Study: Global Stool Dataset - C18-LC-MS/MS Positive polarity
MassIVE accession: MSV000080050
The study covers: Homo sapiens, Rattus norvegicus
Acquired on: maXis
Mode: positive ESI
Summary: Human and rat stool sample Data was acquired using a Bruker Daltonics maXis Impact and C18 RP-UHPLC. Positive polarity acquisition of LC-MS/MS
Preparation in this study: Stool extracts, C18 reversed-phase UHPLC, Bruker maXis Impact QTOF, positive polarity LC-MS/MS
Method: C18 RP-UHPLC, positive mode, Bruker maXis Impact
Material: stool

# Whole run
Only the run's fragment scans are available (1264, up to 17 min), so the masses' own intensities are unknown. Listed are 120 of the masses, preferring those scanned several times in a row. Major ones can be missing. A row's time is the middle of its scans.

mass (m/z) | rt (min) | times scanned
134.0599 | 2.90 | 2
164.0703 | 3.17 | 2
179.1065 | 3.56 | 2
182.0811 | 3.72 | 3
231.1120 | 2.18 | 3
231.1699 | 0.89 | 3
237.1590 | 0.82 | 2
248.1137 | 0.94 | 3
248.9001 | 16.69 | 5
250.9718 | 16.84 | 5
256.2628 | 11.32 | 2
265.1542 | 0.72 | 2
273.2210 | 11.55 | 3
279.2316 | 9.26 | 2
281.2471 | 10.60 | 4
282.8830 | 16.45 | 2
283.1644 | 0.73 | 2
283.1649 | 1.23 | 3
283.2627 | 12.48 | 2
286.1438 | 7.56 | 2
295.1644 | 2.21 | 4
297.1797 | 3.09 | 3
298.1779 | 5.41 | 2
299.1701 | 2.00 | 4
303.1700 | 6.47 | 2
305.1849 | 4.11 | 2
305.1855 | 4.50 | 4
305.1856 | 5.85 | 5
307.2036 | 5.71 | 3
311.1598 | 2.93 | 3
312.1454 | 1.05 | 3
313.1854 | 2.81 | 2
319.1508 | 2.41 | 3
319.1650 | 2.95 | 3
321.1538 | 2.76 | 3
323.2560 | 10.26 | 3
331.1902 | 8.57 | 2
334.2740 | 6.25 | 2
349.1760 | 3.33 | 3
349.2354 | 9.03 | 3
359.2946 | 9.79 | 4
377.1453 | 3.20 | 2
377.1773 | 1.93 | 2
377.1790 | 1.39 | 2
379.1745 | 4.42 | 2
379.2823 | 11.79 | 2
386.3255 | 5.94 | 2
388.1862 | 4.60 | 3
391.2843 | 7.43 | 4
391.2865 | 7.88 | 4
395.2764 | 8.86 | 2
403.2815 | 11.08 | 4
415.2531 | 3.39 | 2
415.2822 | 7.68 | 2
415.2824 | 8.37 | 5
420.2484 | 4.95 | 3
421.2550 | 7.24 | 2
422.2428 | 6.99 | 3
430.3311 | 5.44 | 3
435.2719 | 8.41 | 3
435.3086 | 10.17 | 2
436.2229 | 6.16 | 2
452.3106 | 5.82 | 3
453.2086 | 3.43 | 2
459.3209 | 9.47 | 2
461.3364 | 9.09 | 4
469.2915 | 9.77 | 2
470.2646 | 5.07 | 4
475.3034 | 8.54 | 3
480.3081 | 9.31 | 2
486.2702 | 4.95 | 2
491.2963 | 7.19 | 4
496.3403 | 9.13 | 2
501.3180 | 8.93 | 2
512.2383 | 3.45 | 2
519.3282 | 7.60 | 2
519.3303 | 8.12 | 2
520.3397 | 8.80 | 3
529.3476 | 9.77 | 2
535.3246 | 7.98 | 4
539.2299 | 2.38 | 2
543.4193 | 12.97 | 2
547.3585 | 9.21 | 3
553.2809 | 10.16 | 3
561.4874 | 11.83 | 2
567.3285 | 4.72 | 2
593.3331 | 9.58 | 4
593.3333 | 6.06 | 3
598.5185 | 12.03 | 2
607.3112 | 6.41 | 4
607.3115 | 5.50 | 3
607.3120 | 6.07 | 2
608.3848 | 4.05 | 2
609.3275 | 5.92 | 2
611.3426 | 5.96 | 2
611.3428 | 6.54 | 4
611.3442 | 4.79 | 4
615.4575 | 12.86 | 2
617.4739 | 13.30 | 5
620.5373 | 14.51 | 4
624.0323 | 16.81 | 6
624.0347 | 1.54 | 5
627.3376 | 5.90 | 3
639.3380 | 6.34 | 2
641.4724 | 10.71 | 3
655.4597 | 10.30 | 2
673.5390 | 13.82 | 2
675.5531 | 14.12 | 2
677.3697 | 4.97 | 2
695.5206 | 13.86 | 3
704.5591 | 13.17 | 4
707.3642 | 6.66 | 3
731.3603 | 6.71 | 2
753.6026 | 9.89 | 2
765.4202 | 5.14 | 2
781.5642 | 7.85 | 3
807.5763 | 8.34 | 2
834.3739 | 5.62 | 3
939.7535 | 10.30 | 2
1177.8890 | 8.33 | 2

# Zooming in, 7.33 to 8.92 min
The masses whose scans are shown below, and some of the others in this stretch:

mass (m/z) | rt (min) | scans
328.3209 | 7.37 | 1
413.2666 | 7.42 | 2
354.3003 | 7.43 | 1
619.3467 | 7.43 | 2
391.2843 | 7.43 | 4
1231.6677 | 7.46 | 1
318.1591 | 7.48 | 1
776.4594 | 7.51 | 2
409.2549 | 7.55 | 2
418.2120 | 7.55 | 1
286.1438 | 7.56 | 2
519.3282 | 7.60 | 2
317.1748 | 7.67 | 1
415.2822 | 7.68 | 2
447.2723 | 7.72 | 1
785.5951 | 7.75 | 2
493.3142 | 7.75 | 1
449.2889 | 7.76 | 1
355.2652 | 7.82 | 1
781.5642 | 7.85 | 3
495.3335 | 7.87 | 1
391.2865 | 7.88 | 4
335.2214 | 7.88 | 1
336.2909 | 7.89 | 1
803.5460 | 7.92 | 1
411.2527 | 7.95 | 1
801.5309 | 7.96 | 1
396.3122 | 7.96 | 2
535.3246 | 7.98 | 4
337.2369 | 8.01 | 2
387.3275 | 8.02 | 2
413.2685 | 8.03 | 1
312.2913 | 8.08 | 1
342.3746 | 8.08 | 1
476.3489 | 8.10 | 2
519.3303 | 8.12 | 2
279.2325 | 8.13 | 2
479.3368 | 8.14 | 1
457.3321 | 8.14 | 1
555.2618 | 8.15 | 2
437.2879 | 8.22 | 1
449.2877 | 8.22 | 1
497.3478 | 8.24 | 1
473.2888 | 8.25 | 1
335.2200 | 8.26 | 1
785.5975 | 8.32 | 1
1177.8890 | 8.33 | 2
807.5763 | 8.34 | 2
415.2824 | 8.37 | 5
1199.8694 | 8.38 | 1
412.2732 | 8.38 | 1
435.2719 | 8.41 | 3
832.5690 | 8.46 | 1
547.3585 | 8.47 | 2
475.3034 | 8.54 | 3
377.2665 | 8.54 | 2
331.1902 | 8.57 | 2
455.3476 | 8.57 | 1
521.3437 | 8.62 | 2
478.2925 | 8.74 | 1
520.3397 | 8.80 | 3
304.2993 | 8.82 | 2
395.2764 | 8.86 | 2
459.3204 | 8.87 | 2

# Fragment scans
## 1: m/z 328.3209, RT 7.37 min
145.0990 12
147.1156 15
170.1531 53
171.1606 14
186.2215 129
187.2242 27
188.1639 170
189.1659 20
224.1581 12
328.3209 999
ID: Tentative formulas, best first: C20H42NO2+ 0.78. The first would be C20H41NO2 as [M+H]+. Assuming C20H42NO2+: fragment formulas: 188.1639 C10H22NO2+, 186.2215 C12H28N+, 170.1531 C10H20NO+, 147.1156 C11H15+.

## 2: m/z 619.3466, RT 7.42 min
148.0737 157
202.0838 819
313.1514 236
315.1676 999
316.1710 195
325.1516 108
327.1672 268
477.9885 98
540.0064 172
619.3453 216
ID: [M+Na]+ of C33H48N4O6, probably Stercobilinogen, CCC1C(=O)NC(Cc2[nH]c(Cc3[nH]c(CC4NC(=O)C(C)C4CC)c(C)c3CCC(=O)O)c(CCC(=O)O)c2C)C1C.
Annotated peaks: 619.3453 = C33H48N4NaO6+ (precursor); 202.0838 = C10H13NNaO2+; 148.0737 = C7H11NNaO+
Candidates for C33H48N4O6 [M+Na]+, with the chance of each: Stercobilinogen, CCC1C(=O)NC(Cc2[nH]c(Cc3[nH]c(CC4NC(=O)C(C)C4CC)c(C)c3CCC(=O)O)c(CCC(=O)O)c2C)C1C, p=71%; other, p=29%

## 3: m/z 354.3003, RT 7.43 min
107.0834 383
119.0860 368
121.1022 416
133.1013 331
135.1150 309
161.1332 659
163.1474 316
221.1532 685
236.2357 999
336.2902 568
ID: Tentative composition C21H40NO3+.

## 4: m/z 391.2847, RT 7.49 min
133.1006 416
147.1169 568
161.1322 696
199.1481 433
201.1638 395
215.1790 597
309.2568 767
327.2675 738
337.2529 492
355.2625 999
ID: [M+H]+ of 12-Ketolithocholic acid (C24H38O4); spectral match. CC(CCC(=O)O)C1CCC2C3CCC4CC(O)CCC4(C)C3CC(=O)C12C. Belongs to Lipids and lipid-like molecules > Steroids and steroid derivatives.
Annotated peaks: 355.2625 = C24H35O2+; 337.2529 = C24H33O+; 327.2675 = C23H35O+; 309.2568 = C23H33+; 215.1790 = C16H23+; 201.1638 = C15H21+; 199.1481 = C15H19+; 161.1322 = C12H17+; 147.1169 = C11H15+; 133.1006 = C10H13+

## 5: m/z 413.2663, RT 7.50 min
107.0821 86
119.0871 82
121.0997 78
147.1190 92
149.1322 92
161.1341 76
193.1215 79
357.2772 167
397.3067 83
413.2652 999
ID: Appears at about the same time as scan 4, and the two masses fit one molecule, C24H38O4, as [M+H]+ there and [M+Na]+ here. The ion is then C24H38NaO4+.
Annotated peaks: 193.1215 = C12H17O2+; 149.1322 = C11H17+
Candidates for C24H38O4 [M+Na]+, with the chance of each: Apocholic acid, CC(CCC(=O)O)C1CCC2=C3CCC4CC(O)CCC4(C)C3CC(O)C21C, p=25%; other, p=75%

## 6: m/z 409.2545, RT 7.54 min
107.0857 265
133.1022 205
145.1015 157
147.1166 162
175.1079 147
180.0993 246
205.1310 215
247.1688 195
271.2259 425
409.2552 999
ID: Possibly a dimer of the ion at 205.1310. Fragments with one fitting formula: 147.1166 C11H15+, 145.1015 C11H13+, 107.0857 C8H11+.

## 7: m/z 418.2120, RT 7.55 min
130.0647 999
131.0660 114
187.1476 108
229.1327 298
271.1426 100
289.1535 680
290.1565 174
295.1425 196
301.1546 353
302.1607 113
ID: C25H28N3O3+; most likely C25H27N3O3 as [M+H]+. No structure assigned.
Annotated peaks: 301.1546 = C17H21N2O3+; 295.1425 = C18H19N2O2+; 289.1535 = C16H21N2O3+; 271.1426 = C16H19N2O2+; 229.1327 = C14H17N2O+; 187.1476 = C14H19+; 130.0647 = C9H8N+

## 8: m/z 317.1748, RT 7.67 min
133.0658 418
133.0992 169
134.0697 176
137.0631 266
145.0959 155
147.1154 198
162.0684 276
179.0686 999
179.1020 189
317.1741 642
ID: Tentative composition C19H25O4+.
Annotated peaks: 317.1741 = C19H25O4+ (precursor); 179.0686 = C10H11O3+; 147.1154 = C11H15+; 133.0658 = C9H9O+

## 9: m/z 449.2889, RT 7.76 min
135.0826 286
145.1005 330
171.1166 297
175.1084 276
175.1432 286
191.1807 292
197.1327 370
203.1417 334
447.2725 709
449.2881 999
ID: Tentative composition C26H41O6+. A better scan would help confirm this.

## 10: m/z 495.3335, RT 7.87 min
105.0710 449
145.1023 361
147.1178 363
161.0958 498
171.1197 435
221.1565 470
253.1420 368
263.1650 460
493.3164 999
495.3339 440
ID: Unknown.

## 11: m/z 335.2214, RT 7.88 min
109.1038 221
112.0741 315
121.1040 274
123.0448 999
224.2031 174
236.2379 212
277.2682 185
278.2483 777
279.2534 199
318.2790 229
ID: Tentative composition C20H31O4+.

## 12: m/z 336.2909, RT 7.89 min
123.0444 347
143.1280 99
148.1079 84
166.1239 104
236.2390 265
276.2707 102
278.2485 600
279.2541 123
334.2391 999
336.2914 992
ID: Tentative composition C21H38NO2+.
Annotated peaks: 336.2914 = C21H38NO2+ (precursor); 278.2485 = C18H32NO+; 236.2390 = C16H30N+; 166.1239 = C10H16NO+; 123.0444 = C7H7O2+

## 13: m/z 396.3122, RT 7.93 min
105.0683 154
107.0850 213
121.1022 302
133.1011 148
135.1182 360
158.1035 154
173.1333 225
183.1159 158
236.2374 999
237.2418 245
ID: Tentative composition C23H42NO4+.
Annotated peaks: 236.2374 = C16H30N+; 183.1159 = C14H15+; 173.1333 = C13H17+; 133.1011 = C10H13+; 121.1022 = C9H13+; 107.0850 = C8H11+; 105.0683 = C8H9+

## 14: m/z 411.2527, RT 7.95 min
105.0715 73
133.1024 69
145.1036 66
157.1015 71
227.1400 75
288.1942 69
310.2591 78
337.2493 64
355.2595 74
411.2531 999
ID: Tentative composition C24H36NaO4+. A better scan would help confirm this.

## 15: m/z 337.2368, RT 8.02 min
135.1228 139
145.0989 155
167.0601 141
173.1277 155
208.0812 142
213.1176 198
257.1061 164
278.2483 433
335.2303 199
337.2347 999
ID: Tentative composition C20H33O4+. Some main peaks are unassigned, so the spectrum may be mixed.

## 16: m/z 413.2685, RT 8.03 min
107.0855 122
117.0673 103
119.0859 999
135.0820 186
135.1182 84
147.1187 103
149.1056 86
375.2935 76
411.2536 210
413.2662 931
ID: Tentatively 12-Ketolithocholic acid, CC(CCC(=O)O)C1CCC2C3CCC4CC(O)CCC4(C)C3CC(=O)C12C or a related isomer (C24H38O4, [M+Na]+). A better scan would help confirm this.
Annotated peaks: 413.2662 = C24H38NaO4+ (precursor); 119.0859 = C9H11+; 107.0855 = C8H11+
Candidates for C24H38O4 [M+Na]+, with the chance of each: 12-Ketolithocholic acid, CC(CCC(=O)O)C1CCC2C3CCC4CC(O)CCC4(C)C3CC(=O)C12C, p=18%; 7alpha-hydroxy-3-oxo-5beta-cholan-24-oate, CC(CCC(=O)O)C1CCC2C3C(O)CC4CC(=O)CCC4(C)C3CCC12C, p=15%; 6beta-Hydroxy-3-oxo-5beta-cholan-24-oic Acid, CC(CCC(=O)O)C1CCC2C3CC(O)C4CC(=O)CCC4(C)C3CCC12C, p=5%; other, p=62%

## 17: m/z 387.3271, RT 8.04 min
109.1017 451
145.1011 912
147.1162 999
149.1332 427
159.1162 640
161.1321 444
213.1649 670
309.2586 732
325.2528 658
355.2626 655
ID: Tentative composition C26H43O2+. Class: Steroids and steroid derivatives. A better scan would help confirm this.
Annotated peaks: 325.2528 = C23H33O+; 309.2586 = C23H33+; 213.1649 = C16H21+; 161.1321 = C12H17+; 159.1162 = C12H15+; 149.1332 = C11H17+; 147.1162 = C11H15+; 145.1011 = C11H13+; 109.1017 = C8H13+

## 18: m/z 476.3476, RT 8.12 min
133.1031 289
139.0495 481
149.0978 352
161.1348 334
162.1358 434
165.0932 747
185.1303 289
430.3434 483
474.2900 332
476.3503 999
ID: Tentative composition C27H46N3O4+. A better scan would help confirm this.
Annotated peaks: 476.3503 = C27H46N3O4+ (precursor); 430.3434 = C26H44N3O2+; 139.0495 = C6H7N2O2+

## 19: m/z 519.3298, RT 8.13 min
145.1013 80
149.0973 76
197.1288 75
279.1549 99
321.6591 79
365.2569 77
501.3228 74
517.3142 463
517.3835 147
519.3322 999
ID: Fragments with one fitting formula: 145.1013 C11H13+.

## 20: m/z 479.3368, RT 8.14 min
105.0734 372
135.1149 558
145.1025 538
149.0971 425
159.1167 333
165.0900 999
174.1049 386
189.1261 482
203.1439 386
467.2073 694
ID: Tentative composition C28H47O6+. A better scan would help confirm this.
Annotated peaks: 203.1439 = C14H19O+; 189.1261 = C13H17O+; 165.0900 = C10H13O2+; 159.1167 = C12H15+; 149.0971 = C10H13O+

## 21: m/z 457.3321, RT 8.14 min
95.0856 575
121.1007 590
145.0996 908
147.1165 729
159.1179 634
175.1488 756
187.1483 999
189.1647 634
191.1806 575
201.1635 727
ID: The ion is C29H45O4+.
Annotated peaks: 201.1635 = C15H21+; 191.1806 = C14H23+; 189.1647 = C14H21+; 187.1483 = C14H19+; 175.1488 = C13H19+; 159.1179 = C12H15+; 147.1165 = C11H15+; 145.0996 = C11H13+; 121.1007 = C9H13+; 95.0856 = C7H11+

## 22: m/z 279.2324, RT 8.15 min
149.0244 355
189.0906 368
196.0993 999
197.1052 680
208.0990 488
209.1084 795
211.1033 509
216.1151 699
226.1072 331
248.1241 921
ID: Tentative composition C18H31O2+. Some main peaks are unassigned, so the spectrum may be mixed.

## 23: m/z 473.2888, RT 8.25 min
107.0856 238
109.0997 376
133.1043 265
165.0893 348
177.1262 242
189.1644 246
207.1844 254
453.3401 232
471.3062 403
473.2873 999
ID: Tentative composition C26H42NaO6+. A better scan would help confirm this.

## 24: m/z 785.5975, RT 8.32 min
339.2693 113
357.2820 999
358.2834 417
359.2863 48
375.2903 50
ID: The ion is C48H81O8+.

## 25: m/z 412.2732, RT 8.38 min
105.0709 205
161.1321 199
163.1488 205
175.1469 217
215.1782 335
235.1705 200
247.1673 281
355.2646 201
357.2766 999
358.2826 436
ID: Fragments with one fitting formula: 163.1488 C12H19+, 161.1321 C12H17+.

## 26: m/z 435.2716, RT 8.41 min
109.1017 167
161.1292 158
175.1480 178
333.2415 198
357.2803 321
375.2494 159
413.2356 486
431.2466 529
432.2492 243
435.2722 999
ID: Neutral losses: C2H4O2 to 375.2494. Fragments with one fitting formula: 109.1017 C8H13+.

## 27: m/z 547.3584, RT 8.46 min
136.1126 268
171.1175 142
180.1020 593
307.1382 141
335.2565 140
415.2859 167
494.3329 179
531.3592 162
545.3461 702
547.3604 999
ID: Tentative formulas, best first: C27H51N2O9+ 0.10. Fragments with one fitting formula: 136.1126 C9H14N+.

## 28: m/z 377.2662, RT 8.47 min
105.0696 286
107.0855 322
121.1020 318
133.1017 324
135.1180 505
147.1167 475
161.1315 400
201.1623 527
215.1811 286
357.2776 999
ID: Tentative composition C23H37O4+.
Annotated peaks: 201.1623 = C15H21+; 161.1315 = C12H17+; 147.1167 = C11H15+; 135.1180 = C10H15+; 133.1017 = C10H13+; 121.1020 = C9H13+; 107.0855 = C8H11+; 105.0696 = C8H9+

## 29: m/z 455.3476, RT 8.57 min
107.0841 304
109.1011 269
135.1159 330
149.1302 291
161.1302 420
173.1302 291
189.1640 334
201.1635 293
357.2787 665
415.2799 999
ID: Tentative composition C30H47O3+. A better scan would help confirm this. Some main peaks are unassigned, so the spectrum may be mixed.

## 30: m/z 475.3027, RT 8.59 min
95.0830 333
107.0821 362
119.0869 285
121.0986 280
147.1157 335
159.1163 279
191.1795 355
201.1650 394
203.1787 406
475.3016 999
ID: Tentative composition C28H43O6+. A better scan would help confirm this.
Annotated peaks: 475.3016 = C28H43O6+ (precursor); 203.1787 = C15H23+; 201.1650 = C15H21+; 191.1795 = C14H23+; 159.1163 = C12H15+; 147.1157 = C11H15+
Candidates for C28H42O6 [M+H]+, with the chance of each: Ambruticin, CCC1OC(C(C)=CC(C)C=CC2C(C)C2C=CC2OC(CC(=O)O)CC(O)C2O)CC=C1C, p=33%; other, p=67%

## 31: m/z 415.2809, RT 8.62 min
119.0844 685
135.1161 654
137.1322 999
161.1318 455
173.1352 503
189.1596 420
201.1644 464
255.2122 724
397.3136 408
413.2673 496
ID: Tentative composition C26H39O4+. A better scan would help confirm this.

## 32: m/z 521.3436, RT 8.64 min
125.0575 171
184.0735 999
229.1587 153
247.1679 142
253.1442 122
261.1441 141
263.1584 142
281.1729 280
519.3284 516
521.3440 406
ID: C26H51NO7P+; most likely C26H50NO7P as [M+H]+. No structure assigned. The selected precursor is its M+1 isotope peak.

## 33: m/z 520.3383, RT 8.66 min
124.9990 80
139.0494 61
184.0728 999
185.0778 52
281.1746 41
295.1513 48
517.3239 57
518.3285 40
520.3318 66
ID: C26H51NO7P+; most likely C26H50NO7P as [M+H]+. No structure assigned. Class: Glycerophospholipids.
Annotated peaks: 281.1746 = C16H25O4+; 184.0728 = C5H15NO4P+; 124.9990 = C2H6O4P+

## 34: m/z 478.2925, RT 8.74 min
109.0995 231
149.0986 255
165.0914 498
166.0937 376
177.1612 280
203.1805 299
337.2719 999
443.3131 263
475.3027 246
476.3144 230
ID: LPE 18:2, C23H44NO7P, [M+H]+; lysophosphatidylethanolamine by its class-specific fragments.
Annotated peaks: 337.2719 = C21H37O3+; 203.1805 = C15H23+; 165.0914 = C10H13O2+; 109.0995 = C8H13+

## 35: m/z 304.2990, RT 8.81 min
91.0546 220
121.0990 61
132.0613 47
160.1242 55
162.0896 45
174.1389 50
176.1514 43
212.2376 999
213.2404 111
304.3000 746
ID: The ion is C21H38N+. Class: Benzene and substituted derivatives.
Annotated peaks: 304.3000 = C21H38N+ (precursor); 212.2376 = C14H30N+; 91.0546 = C7H7+

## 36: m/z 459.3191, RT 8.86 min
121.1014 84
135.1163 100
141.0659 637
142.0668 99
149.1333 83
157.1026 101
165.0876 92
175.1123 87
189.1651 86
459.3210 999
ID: Tentative composition C27H43N2O4+. A better scan would help confirm this.
Annotated peaks: 459.3210 = C27H43N2O4+ (precursor); 189.1651 = C14H21+; 175.1123 = C12H15O+; 165.0876 = C5H13N2O4+; 149.1333 = C11H17+; 141.0659 = C6H9N2O2+; 135.1163 = C10H15+; 121.1014 = C9H13+

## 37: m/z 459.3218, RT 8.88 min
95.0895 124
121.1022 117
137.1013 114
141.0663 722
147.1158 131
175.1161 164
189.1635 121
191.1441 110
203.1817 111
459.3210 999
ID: Tentative composition C27H43N2O4+. A better scan would help confirm this.
Annotated peaks: 459.3210 = C27H43N2O4+ (precursor); 191.1441 = C13H19O+; 189.1635 = C14H21+; 147.1158 = C11H15+; 141.0663 = C6H9N2O2+; 121.1022 = C9H13+

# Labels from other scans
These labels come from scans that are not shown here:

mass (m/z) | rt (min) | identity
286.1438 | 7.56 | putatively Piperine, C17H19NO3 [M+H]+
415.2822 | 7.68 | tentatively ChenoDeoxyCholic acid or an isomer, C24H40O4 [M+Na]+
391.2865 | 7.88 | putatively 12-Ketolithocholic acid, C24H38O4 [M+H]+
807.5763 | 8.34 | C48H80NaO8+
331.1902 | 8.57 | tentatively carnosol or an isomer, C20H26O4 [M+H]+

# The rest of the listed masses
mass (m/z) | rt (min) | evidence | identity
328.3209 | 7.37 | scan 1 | unknown
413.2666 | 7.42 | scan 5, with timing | probably [M+Na]+ of the molecule that gives 391.2843 (putatively 12-Ketolithocholic acid)
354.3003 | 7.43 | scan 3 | tentatively C21H40NO3+
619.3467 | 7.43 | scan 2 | likely Stercobilinogen, C33H48N4O6 [M+Na]+
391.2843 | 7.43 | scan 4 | putatively 12-Ketolithocholic acid, C24H38O4 [M+H]+
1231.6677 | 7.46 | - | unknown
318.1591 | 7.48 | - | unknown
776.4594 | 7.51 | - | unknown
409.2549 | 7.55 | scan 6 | unknown
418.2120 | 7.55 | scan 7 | probably C25H27N3O3 [M+H]+
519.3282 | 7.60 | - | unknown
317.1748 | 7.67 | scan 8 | tentatively C19H25O4+
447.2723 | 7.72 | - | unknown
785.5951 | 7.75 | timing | probably [2M+H]+ of the molecule that gives 415.2822 (tentatively ChenoDeoxyCholic acid or an isomer)
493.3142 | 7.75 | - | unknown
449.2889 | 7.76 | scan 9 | tentatively C26H41O6+
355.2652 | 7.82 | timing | probably [M+H-2H2O]+ of the molecule that gives 391.2865 (putatively 12-Ketolithocholic acid)
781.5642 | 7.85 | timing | probably [2M+H]+ of the molecule that gives 391.2865 (putatively 12-Ketolithocholic acid)
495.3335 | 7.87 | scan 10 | unknown
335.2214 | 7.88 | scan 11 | tentatively C20H31O4+
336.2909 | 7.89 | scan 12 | tentatively C21H38NO2+
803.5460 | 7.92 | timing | probably [2M+Na]+ of the molecule that gives 391.2865 (putatively 12-Ketolithocholic acid)
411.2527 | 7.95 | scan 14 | tentatively C24H36NaO4+
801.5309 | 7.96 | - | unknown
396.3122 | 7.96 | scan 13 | tentatively C23H42NO4+
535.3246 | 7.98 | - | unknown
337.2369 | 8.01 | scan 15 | tentatively C20H33O4+ (the spectrum may be mixed)
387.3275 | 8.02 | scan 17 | tentatively C26H43O2+
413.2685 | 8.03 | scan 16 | tentatively 12-Ketolithocholic acid or an isomer, C24H38O4 [M+Na]+
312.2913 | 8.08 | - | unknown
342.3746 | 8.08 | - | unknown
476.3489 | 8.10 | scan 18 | tentatively C27H46N3O4+
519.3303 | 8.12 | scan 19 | unknown
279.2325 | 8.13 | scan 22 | tentatively C18H31O2+ (the spectrum may be mixed)
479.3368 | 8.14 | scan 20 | tentatively C28H47O6+
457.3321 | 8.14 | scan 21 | C29H45O4+
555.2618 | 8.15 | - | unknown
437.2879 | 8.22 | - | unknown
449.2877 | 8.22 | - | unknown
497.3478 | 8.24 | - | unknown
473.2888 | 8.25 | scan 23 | tentatively C26H42NaO6+
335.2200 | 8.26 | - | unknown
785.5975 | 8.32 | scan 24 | probably C48H81O8+
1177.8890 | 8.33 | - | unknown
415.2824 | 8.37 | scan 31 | tentatively C26H39O4+
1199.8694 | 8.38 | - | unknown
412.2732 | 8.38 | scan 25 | unknown
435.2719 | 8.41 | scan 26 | unknown
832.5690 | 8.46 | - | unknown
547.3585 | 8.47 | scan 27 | unknown
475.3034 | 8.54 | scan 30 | tentatively C28H43O6+
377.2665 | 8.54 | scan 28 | tentatively C23H37O4+
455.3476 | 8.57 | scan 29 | tentatively C30H47O3+ (the spectrum may be mixed)
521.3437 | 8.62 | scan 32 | perhaps an isotope peak of C26H51NO7P+
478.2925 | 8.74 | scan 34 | LPE 18:2, C23H44NO7P [M+H]+
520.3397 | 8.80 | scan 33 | probably C26H50NO7P [M+H]+
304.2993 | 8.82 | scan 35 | C21H38N+
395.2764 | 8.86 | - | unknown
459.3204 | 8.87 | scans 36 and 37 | tentatively C27H43N2O4+

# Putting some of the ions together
- At 7.43 min, 2 masses probably come from one molecule, putatively 12-Ketolithocholic acid (C24H38O4): 391.2843 [M+H]+ and 413.2666 [M+Na]+.
- At 7.68 min, 2 masses probably come from one molecule, tentatively ChenoDeoxyCholic acid or an isomer (C24H40O4): 415.2822 [M+Na]+ and 785.5951 [2M+H]+.
- At 7.88 min, 4 masses probably come from one molecule, putatively 12-Ketolithocholic acid (C24H38O4): 391.2865 [M+H]+, 355.2652 [M+H-2H2O]+, 781.5642 [2M+H]+ and 803.5460 [2M+Na]+.